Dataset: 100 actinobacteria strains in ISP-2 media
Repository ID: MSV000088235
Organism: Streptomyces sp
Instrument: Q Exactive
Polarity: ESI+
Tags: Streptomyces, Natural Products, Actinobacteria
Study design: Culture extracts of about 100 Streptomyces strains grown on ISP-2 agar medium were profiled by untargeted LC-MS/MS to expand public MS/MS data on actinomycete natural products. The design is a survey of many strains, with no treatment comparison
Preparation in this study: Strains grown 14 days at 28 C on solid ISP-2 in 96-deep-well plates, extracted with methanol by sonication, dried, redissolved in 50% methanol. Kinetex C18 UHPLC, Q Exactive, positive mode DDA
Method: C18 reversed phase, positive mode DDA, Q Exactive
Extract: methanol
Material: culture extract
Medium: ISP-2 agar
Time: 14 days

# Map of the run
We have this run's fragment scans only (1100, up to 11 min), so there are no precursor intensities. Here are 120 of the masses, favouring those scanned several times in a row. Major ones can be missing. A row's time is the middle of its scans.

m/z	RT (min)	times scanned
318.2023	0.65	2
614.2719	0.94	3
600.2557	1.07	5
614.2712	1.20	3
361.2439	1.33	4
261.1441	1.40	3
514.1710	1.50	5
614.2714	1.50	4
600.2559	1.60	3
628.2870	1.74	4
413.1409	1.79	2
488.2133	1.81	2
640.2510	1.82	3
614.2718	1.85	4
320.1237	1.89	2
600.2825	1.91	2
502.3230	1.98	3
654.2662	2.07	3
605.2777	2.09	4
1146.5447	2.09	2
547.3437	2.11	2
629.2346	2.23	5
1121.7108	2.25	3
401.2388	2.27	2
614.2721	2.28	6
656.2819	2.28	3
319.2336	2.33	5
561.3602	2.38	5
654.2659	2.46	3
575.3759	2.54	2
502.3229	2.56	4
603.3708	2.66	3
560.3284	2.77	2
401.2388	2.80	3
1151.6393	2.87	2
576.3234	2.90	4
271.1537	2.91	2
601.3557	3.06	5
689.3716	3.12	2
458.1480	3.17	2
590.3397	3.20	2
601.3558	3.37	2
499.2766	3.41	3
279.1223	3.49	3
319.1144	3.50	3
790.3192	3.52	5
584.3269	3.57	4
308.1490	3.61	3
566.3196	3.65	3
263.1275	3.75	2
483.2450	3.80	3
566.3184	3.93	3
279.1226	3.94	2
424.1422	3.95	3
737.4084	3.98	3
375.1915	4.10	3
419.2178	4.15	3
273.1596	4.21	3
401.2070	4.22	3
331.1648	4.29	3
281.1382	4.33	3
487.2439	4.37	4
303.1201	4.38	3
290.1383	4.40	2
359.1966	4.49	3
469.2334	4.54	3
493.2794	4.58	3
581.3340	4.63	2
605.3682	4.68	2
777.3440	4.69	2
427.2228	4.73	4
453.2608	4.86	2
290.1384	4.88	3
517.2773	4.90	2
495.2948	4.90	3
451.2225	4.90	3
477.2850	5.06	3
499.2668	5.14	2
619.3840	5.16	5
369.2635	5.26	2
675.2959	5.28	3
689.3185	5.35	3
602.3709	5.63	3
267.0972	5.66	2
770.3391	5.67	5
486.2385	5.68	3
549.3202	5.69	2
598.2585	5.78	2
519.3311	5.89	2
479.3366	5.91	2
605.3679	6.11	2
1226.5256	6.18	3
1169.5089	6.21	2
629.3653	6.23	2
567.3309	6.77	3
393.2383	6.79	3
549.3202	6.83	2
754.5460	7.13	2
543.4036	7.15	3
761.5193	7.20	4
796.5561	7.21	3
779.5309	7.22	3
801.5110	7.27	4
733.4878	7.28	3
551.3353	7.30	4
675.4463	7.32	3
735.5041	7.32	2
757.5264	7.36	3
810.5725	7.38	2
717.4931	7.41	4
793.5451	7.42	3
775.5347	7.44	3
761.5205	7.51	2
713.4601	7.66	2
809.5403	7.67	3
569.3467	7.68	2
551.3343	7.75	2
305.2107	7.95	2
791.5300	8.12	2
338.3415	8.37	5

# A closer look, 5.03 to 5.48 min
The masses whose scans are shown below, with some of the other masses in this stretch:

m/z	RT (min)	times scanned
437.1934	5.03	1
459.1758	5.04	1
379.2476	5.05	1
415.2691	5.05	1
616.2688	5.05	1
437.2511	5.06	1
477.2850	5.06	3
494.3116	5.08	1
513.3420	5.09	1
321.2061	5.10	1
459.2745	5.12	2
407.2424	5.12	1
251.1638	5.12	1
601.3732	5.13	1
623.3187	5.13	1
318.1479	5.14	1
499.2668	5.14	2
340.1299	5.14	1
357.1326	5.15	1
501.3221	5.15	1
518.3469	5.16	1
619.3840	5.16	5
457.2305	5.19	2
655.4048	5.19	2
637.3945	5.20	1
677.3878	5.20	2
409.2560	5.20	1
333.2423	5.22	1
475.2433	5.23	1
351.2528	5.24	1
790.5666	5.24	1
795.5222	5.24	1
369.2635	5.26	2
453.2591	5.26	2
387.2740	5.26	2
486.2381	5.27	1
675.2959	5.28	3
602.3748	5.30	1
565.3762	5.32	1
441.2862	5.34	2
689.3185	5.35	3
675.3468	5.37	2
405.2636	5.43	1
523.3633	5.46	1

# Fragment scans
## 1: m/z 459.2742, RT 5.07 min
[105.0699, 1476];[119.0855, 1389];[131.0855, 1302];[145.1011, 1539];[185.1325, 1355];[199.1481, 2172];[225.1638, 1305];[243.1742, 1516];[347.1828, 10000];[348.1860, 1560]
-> Ion formula probably C27H39O6+. This ion alone may not settle the call.
Peak assignments:
105.0699 C8H9+
119.0855 C9H11+
131.0855 C10H11+
145.1011 C11H13+
185.1325 C14H17+
199.1481 C15H19+
225.1638 C17H21+
243.1742 C17H23O+

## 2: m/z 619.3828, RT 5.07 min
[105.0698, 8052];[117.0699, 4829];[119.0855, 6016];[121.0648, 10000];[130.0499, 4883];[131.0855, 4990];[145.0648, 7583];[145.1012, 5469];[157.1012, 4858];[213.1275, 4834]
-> Ranked ion formulas (unconfirmed): C35H55O9+, score 0.82. Under C35H55O9+: fragments: 213.1275 C15H17O+, 157.1012 C12H13+, 145.1012 C11H13+, 145.0648 C10H9O+, 131.0855 C10H11+, 121.0648 C8H9O+, 119.0855 C9H11+, 117.0699 C9H9+, 105.0698 C8H9+.

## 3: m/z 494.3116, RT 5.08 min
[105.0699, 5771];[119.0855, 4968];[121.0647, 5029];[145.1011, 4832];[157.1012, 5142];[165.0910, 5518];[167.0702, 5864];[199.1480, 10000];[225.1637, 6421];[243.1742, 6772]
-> Ion formula probably C27H44NO7+.
Peak assignments:
105.0699 C8H9+
119.0855 C9H11+
121.0647 C8H9O+
145.1011 C11H13+
157.1012 C12H13+
165.0910 C10H13O2+
167.0702 C9H11O3+
199.1480 C15H19+
225.1637 C17H21+
243.1742 C17H23O+

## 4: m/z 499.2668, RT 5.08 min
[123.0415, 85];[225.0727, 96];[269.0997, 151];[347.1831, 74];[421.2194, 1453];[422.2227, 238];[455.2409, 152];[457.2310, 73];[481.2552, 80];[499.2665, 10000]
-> Ion formula probably C27H40NaO7+. This ion alone may not settle the call.
Peak assignments:
123.0415 C5H8NaO2+
225.0727 C9H14NaO5+
269.0997 C11H18NaO6+
347.1831 C18H28NaO5+
421.2194 C21H34NaO7+ (loss of C6H6)
481.2552 C27H38NaO6+ (loss of H2O)
499.2665 C27H40NaO7+ precursor

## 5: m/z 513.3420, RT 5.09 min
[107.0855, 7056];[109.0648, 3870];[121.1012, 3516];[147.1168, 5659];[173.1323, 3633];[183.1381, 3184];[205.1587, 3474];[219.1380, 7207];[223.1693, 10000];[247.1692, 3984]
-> Ranked ion formulas (unconfirmed): C28H49O8+, score 0.82. The first would be C28H48O8 as [M+H]+. Under C28H49O8+: fragments: 247.1692 C16H23O2+, 223.1693 C14H23O2+, 219.1380 C14H19O2+, 205.1587 C14H21O+, 183.1381 C11H19O2+, 173.1323 C13H17+, 147.1168 C11H15+, 121.1012 C9H13+, 109.0648 C7H9O+, 107.0855 C8H11+.

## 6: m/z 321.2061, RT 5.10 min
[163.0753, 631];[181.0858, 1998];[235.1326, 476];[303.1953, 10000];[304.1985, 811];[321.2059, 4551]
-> Composition C19H29O4+; not identified further.
Peak assignments:
163.0753 C10H11O2+
181.0858 C10H13O3+
235.1326 C14H19O3+ (loss of C5H10O)
303.1953 C19H27O3+ (loss of H2O)
321.2059 C19H29O4+ precursor

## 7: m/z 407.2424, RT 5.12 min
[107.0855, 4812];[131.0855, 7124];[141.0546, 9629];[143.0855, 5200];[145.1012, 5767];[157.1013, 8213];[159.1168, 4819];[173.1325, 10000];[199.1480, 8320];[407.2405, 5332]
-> Formula C23H34O6 ([M+H]+), rings plus double bonds: 7. No structure assigned.
Peak assignments:
107.0855 C8H11+
131.0855 C10H11+
141.0546 C7H9O3+
143.0855 C11H11+
145.1012 C11H13+
157.1013 C12H13+
159.1168 C12H15+
173.1325 C13H17+
199.1480 C15H19+
407.2405 C23H35O6+ precursor

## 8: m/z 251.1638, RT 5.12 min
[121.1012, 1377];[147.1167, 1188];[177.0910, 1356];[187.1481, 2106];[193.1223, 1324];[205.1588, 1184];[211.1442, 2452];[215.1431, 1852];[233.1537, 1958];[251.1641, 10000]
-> C15H23O3+; most likely C15H22O3 as [M+H]+. No structure assigned.
Peak assignments:
121.1012 C9H13+
147.1167 C11H15+
177.0910 C11H13O2+ (loss of C4H10O)
187.1481 C14H19+ (loss of CH2O2 + H2O)
193.1223 C12H17O2+ (loss of C3H6O)
205.1588 C14H21O+ (loss of CH2O2)
215.1431 C15H19O+ (loss of 2 H2O)
233.1537 C15H21O2+ (loss of H2O)
251.1641 C15H23O3+ precursor

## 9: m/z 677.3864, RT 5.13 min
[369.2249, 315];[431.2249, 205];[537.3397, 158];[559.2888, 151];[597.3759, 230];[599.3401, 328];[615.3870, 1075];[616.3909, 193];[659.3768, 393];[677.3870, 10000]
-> [M+Na]+ of C35H58O11: Filipin III, CCCCCC(O)C1C(=O)OC(C)C(O)C=CC=CC=CC=CC=C(C)C(O)CC(O)CC(O)CC(O)CC(O)CC(O)CC1O. Likely class: Macrolides and analogues.
Peak assignments:
369.2249 C18H34NaO6+
431.2249 C19H36NaO9+
559.2888 C29H44NaO9+
597.3759 C34H54NaO7+ (loss of CH4O4)
599.3401 C29H52NaO11+ (loss of C6H6)
615.3870 C34H56NaO8+ (loss of CH2O3)
659.3768 C35H56NaO10+ (loss of H2O)
677.3870 C35H58NaO11+ precursor
Candidates for C35H58O11 [M+Na]+, with the chance of each:
Filipin III, CCCCCC(O)C1C(=O)OC(C)C(O)C=CC=CC=CC=CC=C(C)C(O)CC(O)CC(O)CC(O)CC(O)CC(O)CC1O (0.95)
none of these (0.05)

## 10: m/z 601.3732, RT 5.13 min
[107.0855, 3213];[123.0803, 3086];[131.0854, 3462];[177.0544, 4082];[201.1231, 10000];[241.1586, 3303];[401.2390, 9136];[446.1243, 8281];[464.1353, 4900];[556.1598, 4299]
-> Fragments with one fitting formula: 131.0854 C10H11+, 107.0855 C8H11+.

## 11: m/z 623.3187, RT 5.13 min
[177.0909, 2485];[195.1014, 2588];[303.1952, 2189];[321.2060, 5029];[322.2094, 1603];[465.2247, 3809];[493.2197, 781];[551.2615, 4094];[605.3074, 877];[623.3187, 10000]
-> Losses from the precursor: H2O to 605.3074. Ranked ion formulas (unconfirmed): C31H47N2O11+, score 0.09.

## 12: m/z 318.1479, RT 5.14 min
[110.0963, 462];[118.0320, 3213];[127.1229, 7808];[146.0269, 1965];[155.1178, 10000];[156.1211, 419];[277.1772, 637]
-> Ranked ion formulas (unconfirmed): C13H24N3O4S+, score 0.71. The first would be C13H23N3O4S as [M+H]+. Under C13H24N3O4S+: peaks explained: 155.1178 C8H15N2O+, 146.0269 C5H8NO2S+, 127.1229 C7H15N2+, 118.0320 C4H8NOS+, 110.0963 C7H12N+.

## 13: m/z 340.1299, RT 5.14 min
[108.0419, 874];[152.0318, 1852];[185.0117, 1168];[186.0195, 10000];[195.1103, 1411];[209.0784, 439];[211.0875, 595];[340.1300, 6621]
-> Ion formula probably C13H23N3NaO4S+.
Peak assignments:
108.0419 C4H7NNaO+
152.0318 C5H7NNaO3+
186.0195 C5H9NNaO3S+
195.1103 C8H16N2NaO2+
209.0784 C9H14NaO4+
211.0875 C8H16N2NaOS+
340.1300 C13H23N3NaO4S+ precursor

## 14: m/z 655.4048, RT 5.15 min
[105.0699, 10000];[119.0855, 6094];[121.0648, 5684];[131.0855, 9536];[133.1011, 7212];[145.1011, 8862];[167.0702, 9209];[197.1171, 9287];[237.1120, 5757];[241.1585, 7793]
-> Appears at about the same time as scan 9, and the two masses fit one molecule, C35H58O11, as [M+Na]+ there and [M+H]+ here. Filipin III, CCCCCC(O)C1C(=O)OC(C)C(O)C=CC=CC=CC=CC=C(C)C(O)CC(O)CC(O)CC(O)CC(O)CC(O)CC1O or a close isomer (C35H58O11, [M+H]+).
Peak assignments:
105.0699 C8H9+
119.0855 C9H11+
121.0648 C8H9O+
131.0855 C10H11+
133.1011 C10H13+
145.1011 C11H13+
167.0702 C9H11O3+
197.1171 C11H17O3+
237.1120 C13H17O4+
241.1585 C17H21O+
Candidates for C35H58O11 [M+H]+, with the chance of each:
Filipin III, CCCCCC(O)C1C(=O)OC(C)C(O)C=CC=CC=CC=CC=C(C)C(O)CC(O)CC(O)CC(O)CC(O)CC(O)CC1O (0.11)
none of these (0.89)

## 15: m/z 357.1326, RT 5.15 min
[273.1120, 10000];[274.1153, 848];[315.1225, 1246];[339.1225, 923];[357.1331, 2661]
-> Composition C20H21O6+; not identified further.
Peak assignments:
273.1120 C16H17O4+ (loss of C4H4O2)
315.1225 C18H19O5+ (loss of C2H2O)
339.1225 C20H19O5+ (loss of H2O)
357.1331 C20H21O6+ precursor

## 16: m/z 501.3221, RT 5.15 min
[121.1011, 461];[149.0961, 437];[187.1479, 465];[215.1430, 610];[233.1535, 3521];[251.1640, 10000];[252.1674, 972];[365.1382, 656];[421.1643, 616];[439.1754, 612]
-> Comes out with scan 8, and the two masses fit one molecule, C15H22O3, as [M+H]+ there and [2M+H]+ here. The ion is then C30H45O6+.
Peak assignments:
121.1011 C9H13+
149.0961 C10H13O+
187.1479 C14H19+
215.1430 C15H19O+
233.1535 C15H21O2+
251.1640 C15H23O3+

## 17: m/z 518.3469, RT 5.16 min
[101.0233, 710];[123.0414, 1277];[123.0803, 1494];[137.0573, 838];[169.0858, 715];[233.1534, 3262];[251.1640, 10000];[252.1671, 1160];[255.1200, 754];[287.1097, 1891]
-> Elutes with scan 8, and together they fit one molecule, C15H22O3, as [M+H]+ there and [2M+NH4]+ here. The ion is then C30H48NO6+.
Peak assignments:
101.0233 C4H5O3+
169.0858 C9H13O3+
233.1534 C15H21O2+
251.1640 C15H23O3+

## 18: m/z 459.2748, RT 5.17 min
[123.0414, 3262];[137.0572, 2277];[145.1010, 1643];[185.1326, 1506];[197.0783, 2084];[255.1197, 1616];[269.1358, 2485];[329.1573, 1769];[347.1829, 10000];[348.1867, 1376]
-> Ion formula probably C27H39O6+. This ion alone may not settle the call.

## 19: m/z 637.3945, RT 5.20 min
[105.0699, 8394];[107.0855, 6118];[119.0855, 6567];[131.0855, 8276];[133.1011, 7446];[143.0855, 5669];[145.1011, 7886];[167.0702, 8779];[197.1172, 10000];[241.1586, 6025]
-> Tentatively Filipin III, CCCCCC(O)C1C(=O)OC(C)C(O)C=CC=CC=CC=CC=C(C)C(O)CC(O)CC(O)CC(O)CC(O)CC(O)CC1O or a related isomer (C35H58O11, [M+H-H2O]+). This ion alone may not settle the call.
Peak assignments:
105.0699 C8H9+
107.0855 C8H11+
119.0855 C9H11+
131.0855 C10H11+
133.1011 C10H13+
143.0855 C11H11+
145.1011 C11H13+
167.0702 C9H11O3+
197.1172 C11H17O3+
241.1586 C17H21O+

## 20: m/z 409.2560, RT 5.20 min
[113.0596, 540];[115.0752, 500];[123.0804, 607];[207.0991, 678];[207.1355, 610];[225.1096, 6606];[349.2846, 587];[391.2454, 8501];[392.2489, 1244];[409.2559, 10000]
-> Losses from the precursor: H2O to 391.2454. Fragments with one fitting formula: 115.0752 C6H11O2+, 113.0596 C6H9O2+. Ranked ion formulas (unconfirmed): C21H38NaO6+, score 0.17.

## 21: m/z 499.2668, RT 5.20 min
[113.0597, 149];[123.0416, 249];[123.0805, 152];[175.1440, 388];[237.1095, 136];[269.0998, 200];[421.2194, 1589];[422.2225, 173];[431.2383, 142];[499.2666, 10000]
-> Ion formula probably C27H40NaO7+.
Peak assignments:
113.0597 C6H9O2+
123.0416 C5H8NaO2+
237.1095 C11H18NaO4+
269.0998 C11H18NaO6+
421.2194 C21H34NaO7+ (loss of C6H6)
499.2666 C27H40NaO7+ precursor

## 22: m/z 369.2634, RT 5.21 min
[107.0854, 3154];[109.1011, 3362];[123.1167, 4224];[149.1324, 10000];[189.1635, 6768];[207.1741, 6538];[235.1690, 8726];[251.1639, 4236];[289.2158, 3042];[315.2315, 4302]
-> C21H37O5+; most likely C21H36O5 as [M+H]+. No structure assigned.
Peak assignments:
107.0854 C8H11+
109.1011 C8H13+
123.1167 C9H15+
149.1324 C11H17+
189.1635 C14H21+
207.1741 C14H23O+
235.1690 C15H23O2+
251.1639 C15H23O3+
289.2158 C19H29O2+
315.2315 C21H31O2+ (loss of 3 H2O)
Candidates for C21H36O5 [M+H]+, with the chance of each:
CCC1OC(=O)C(C)C(O)C(C)C(O)C(C)CC(C)C(=O)C(C)=CC1C (0.16)
none of these (0.84)

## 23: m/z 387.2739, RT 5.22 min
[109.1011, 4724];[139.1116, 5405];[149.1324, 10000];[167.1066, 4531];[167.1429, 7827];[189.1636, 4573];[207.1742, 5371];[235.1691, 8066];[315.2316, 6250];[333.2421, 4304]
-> Ion formula probably C21H39O6+.
Peak assignments:
109.1011 C8H13+
139.1116 C9H15O+
149.1324 C11H17+
167.1066 C10H15O2+
167.1429 C11H19O+
189.1636 C14H21+
207.1742 C14H23O+
315.2316 C21H31O2+
333.2421 C21H33O3+ (loss of 3 H2O)

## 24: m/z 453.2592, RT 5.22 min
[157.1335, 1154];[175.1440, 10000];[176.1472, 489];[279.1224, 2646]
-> Ranked ion formulas (unconfirmed): C23H37N2O7+, score 0.87. The first would be C23H36N2O7 as [M+H]+. Under C23H37N2O7+: assigned ions: 279.1224 C15H19O5+, 175.1440 C8H19N2O2+, 157.1335 C8H17N2O+.

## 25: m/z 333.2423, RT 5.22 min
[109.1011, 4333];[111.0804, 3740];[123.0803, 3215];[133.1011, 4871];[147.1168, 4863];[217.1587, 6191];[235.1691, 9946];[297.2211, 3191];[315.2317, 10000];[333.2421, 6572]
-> Appears at about the same time as scan 22, and together they fit one molecule, C21H36O5, as [M+H]+ there and [M+H-2H2O]+ here. The ion is then C21H33O3+.
Peak assignments:
109.1011 C8H13+
111.0804 C7H11O+
133.1011 C10H13+
147.1168 C11H15+
217.1587 C15H21O+
235.1691 C15H23O2+ (loss of C6H10O)
297.2211 C21H29O+ (loss of 2 H2O)
315.2317 C21H31O2+ (loss of H2O)
333.2421 C21H33O3+ precursor

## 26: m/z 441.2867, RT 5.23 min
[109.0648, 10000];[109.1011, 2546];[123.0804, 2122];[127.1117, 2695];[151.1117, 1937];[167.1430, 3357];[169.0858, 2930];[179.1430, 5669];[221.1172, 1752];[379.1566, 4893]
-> Fragments with one fitting formula: 167.1430 C11H19O+, 151.1117 C10H15O+, 127.1117 C8H15O+, 109.1011 C8H13+, 109.0648 C7H9O+.

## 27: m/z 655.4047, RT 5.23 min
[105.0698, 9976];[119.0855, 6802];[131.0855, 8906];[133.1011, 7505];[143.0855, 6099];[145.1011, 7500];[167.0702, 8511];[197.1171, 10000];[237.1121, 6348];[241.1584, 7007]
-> Appears at about the same time as scan 9, and the two masses fit one molecule, C35H58O11, as [M+Na]+ there and [M+H]+ here. Filipin III, CCCCCC(O)C1C(=O)OC(C)C(O)C=CC=CC=CC=CC=C(C)C(O)CC(O)CC(O)CC(O)CC(O)CC(O)CC1O or a close isomer (C35H58O11, [M+H]+).
Peak assignments:
105.0698 C8H9+
119.0855 C9H11+
131.0855 C10H11+
133.1011 C10H13+
143.0855 C11H11+
145.1011 C11H13+
167.0702 C9H11O3+
197.1171 C11H17O3+
237.1121 C13H17O4+
241.1584 C17H21O+
Candidates for C35H58O11 [M+H]+, with the chance of each:
Filipin III, CCCCCC(O)C1C(=O)OC(C)C(O)C=CC=CC=CC=CC=C(C)C(O)CC(O)CC(O)CC(O)CC(O)CC(O)CC1O (0.11)
none of these (0.89)

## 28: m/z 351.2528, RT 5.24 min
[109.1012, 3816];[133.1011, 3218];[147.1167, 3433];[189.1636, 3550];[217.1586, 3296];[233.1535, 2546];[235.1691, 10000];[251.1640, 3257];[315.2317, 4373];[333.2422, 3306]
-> Appears at about the same time as scan 22, and together they fit one molecule, C21H36O5, as [M+H]+ there and [M+H-H2O]+ here. So this ion is probably C21H35O4+.
Peak assignments:
109.1012 C8H13+
133.1011 C10H13+
147.1167 C11H15+
189.1636 C14H21+
217.1586 C15H21O+
233.1535 C15H21O2+
235.1691 C15H23O2+
251.1640 C15H23O3+
315.2317 C21H31O2+ (loss of 2 H2O)
333.2422 C21H33O3+ (loss of H2O)

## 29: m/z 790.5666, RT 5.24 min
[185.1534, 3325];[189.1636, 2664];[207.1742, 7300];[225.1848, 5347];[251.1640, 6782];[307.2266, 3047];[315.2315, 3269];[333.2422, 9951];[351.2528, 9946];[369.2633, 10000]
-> Unassigned.

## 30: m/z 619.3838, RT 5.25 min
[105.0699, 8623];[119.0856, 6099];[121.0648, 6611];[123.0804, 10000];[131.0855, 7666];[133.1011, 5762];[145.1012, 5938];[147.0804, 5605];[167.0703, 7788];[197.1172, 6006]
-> Ranked ion formulas (unconfirmed): C35H55O9+, score 0.81. Under C35H55O9+: fragments: 197.1172 C11H17O3+, 167.0703 C9H11O3+, 147.0804 C10H11O+, 145.1012 C11H13+, 133.1011 C10H13+, 131.0855 C10H11+, 121.0648 C8H9O+, 119.0856 C9H11+, 105.0699 C8H9+.

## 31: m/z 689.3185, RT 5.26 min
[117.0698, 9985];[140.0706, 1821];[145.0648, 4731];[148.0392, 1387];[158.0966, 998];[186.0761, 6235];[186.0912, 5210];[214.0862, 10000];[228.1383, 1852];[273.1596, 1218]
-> Fragments with one fitting formula: 158.0966 C11H12N+, 140.0706 C7H10NO2+, 117.0698 C9H9+.

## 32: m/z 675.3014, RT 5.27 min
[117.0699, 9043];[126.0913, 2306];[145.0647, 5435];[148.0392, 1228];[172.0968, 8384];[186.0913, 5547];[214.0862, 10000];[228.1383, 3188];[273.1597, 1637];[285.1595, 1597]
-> Fragments with one fitting formula: 172.0968 C8H14NO3+, 126.0913 C7H12NO+, 117.0699 C9H9+. Ranked ion formulas (unconfirmed): C37H47N4O4S2+, score 0.18.

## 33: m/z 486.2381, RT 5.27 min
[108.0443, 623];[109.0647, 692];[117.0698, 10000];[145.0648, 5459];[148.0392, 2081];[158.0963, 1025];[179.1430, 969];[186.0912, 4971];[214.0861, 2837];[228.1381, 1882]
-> C29H32N3O4+; most likely C29H31N3O4 as [M+H]+. No structure assigned.
Peak assignments:
108.0443 C6H6NO+
109.0647 C7H9O+
117.0698 C9H9+
145.0648 C10H9O+
148.0392 C8H6NO2+
158.0963 C11H12N+
179.1430 C12H19O+
186.0912 C12H12NO+
214.0861 C13H12NO2+
228.1381 C15H18NO+

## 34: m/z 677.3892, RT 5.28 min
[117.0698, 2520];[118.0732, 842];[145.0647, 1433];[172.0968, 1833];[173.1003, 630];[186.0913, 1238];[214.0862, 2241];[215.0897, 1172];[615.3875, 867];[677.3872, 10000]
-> Ion formula probably C35H58NaO11+. This scan alone may not settle the call.

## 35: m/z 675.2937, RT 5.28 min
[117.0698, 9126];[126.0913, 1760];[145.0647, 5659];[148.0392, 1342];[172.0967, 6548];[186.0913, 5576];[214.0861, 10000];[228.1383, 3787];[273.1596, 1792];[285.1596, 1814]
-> Fragments with one fitting formula: 172.0967 C8H14NO3+, 126.0913 C7H12NO+, 117.0698 C9H9+.

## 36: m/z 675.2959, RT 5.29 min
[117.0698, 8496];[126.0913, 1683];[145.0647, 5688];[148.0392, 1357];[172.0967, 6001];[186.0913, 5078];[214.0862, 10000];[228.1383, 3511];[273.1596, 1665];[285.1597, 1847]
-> Fragments with one fitting formula: 172.0967 C8H14NO3+, 126.0913 C7H12NO+, 117.0698 C9H9+.

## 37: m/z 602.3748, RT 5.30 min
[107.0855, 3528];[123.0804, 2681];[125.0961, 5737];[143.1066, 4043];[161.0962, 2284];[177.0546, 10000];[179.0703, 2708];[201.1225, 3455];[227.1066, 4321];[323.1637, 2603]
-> Fragments with one fitting formula: 143.1066 C8H15O2+, 125.0961 C8H13O+, 107.0855 C8H11+.

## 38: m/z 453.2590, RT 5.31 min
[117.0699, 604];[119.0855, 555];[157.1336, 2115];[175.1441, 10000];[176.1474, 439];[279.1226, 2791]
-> Ranked ion formulas (unconfirmed): C23H37N2O7+, score 0.81. The first would be C23H36N2O7 as [M+H]+. Under C23H37N2O7+: assigned product ions: 279.1226 C15H19O5+, 175.1441 C8H19N2O2+, 157.1336 C8H17N2O+, 119.0855 C9H11+, 117.0699 C9H9+.

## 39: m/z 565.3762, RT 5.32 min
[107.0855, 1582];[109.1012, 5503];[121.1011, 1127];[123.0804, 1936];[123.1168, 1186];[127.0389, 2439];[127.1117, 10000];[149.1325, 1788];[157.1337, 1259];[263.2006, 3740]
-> Fragments with one fitting formula: 157.1337 C8H17N2O+, 149.1325 C11H17+, 127.1117 C8H15O+, 127.0389 C6H7O3+, 123.1168 C9H15+, 121.1011 C9H13+, 109.1012 C8H13+, 107.0855 C8H11+.

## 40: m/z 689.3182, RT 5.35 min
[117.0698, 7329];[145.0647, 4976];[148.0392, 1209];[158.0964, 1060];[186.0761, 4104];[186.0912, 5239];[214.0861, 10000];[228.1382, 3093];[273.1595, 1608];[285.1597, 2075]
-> Fragments with one fitting formula: 158.0964 C11H12N+, 117.0698 C9H9+. Ranked ion formulas (unconfirmed): C38H49N4O4S2+, score 0.47.

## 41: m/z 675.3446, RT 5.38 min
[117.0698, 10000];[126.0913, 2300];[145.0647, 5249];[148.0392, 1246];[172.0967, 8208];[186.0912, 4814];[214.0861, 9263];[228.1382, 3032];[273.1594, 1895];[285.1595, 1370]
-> Fragments with one fitting formula: 172.0967 C8H14NO3+, 126.0913 C7H12NO+, 117.0698 C9H9+. Ranked ion formulas (unconfirmed): C30H51N4O13+, score 0.08.

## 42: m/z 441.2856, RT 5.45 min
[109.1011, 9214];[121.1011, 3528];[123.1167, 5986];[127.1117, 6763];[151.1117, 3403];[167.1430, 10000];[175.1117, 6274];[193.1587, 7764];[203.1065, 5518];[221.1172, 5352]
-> Ranked ion formulas (unconfirmed): C25H37N4O3+, score 0.50; C24H41O7+, score 0.19. The first would be C25H36N4O3 as [M+H]+. Under C25H37N4O3+: assigned ions: 221.1172 C13H17O3+, 203.1065 C13H15O2+, 193.1587 C13H21O+, 175.1117 C12H15O+, 167.1430 C11H19O+, 151.1117 C10H15O+, 127.1117 C8H15O+, 123.1167 C9H15+, 121.1011 C9H13+, 109.1011 C8H13+.

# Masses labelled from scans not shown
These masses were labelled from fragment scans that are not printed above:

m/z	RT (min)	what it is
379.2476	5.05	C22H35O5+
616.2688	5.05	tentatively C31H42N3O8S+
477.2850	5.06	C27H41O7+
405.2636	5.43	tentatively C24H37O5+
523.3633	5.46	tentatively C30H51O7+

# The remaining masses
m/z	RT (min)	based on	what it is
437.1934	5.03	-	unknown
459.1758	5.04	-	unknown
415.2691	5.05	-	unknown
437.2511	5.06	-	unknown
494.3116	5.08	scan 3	tentatively C27H44NO7+
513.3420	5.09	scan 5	unknown
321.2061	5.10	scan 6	C19H29O4+
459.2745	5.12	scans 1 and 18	tentatively C27H39O6+
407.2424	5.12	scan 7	probably C23H34O6 [M+H]+
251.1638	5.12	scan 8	probably C15H22O3 [M+H]+
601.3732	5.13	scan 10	unknown
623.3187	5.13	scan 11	unknown
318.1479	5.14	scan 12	unknown
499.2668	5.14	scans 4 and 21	tentatively C27H40NaO7+
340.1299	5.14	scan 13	tentatively C13H23N3NaO4S+
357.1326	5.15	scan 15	C20H21O6+
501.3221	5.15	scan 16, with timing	probably [2M+H]+ of the molecule that gives 251.1638 (C15H22O3)
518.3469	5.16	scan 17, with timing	probably [2M+NH4]+ of the molecule that gives 251.1638 (C15H22O3)
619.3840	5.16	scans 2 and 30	unknown
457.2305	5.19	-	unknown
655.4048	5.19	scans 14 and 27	Filipin III or an isomer, C35H58O11 [M+H]+
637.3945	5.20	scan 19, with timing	probably [M+H-H2O]+ of the molecule that gives 655.4048 (Filipin III or an isomer)
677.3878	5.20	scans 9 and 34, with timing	probably [M+Na]+ of the molecule that gives 655.4048 (Filipin III or an isomer)
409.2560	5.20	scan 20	unknown
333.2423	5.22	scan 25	C21H33O3+
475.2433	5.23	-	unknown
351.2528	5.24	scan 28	C21H35O4+
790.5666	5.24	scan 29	unknown
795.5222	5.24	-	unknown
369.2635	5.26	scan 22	probably C21H36O5 [M+H]+
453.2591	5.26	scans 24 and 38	unknown
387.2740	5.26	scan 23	tentatively C21H39O6+
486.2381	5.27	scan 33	probably C29H31N3O4 [M+H]+
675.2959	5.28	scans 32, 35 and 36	unknown
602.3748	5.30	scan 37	unknown
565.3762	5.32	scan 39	unknown
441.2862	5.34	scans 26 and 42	unknown
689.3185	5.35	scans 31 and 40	unknown
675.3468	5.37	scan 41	unknown

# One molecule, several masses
- At 5.12 min, 3 masses probably come from one molecule, C15H22O3: 251.1638 [M+H]+, 501.3221 [2M+H]+ and 518.3469 [2M+NH4]+.
- At 5.19 min, 3 masses probably come from one molecule, Filipin III or an isomer (C35H58O11): 655.4048 [M+H]+, 677.3878 [M+Na]+ and 637.3945 [M+H-H2O]+.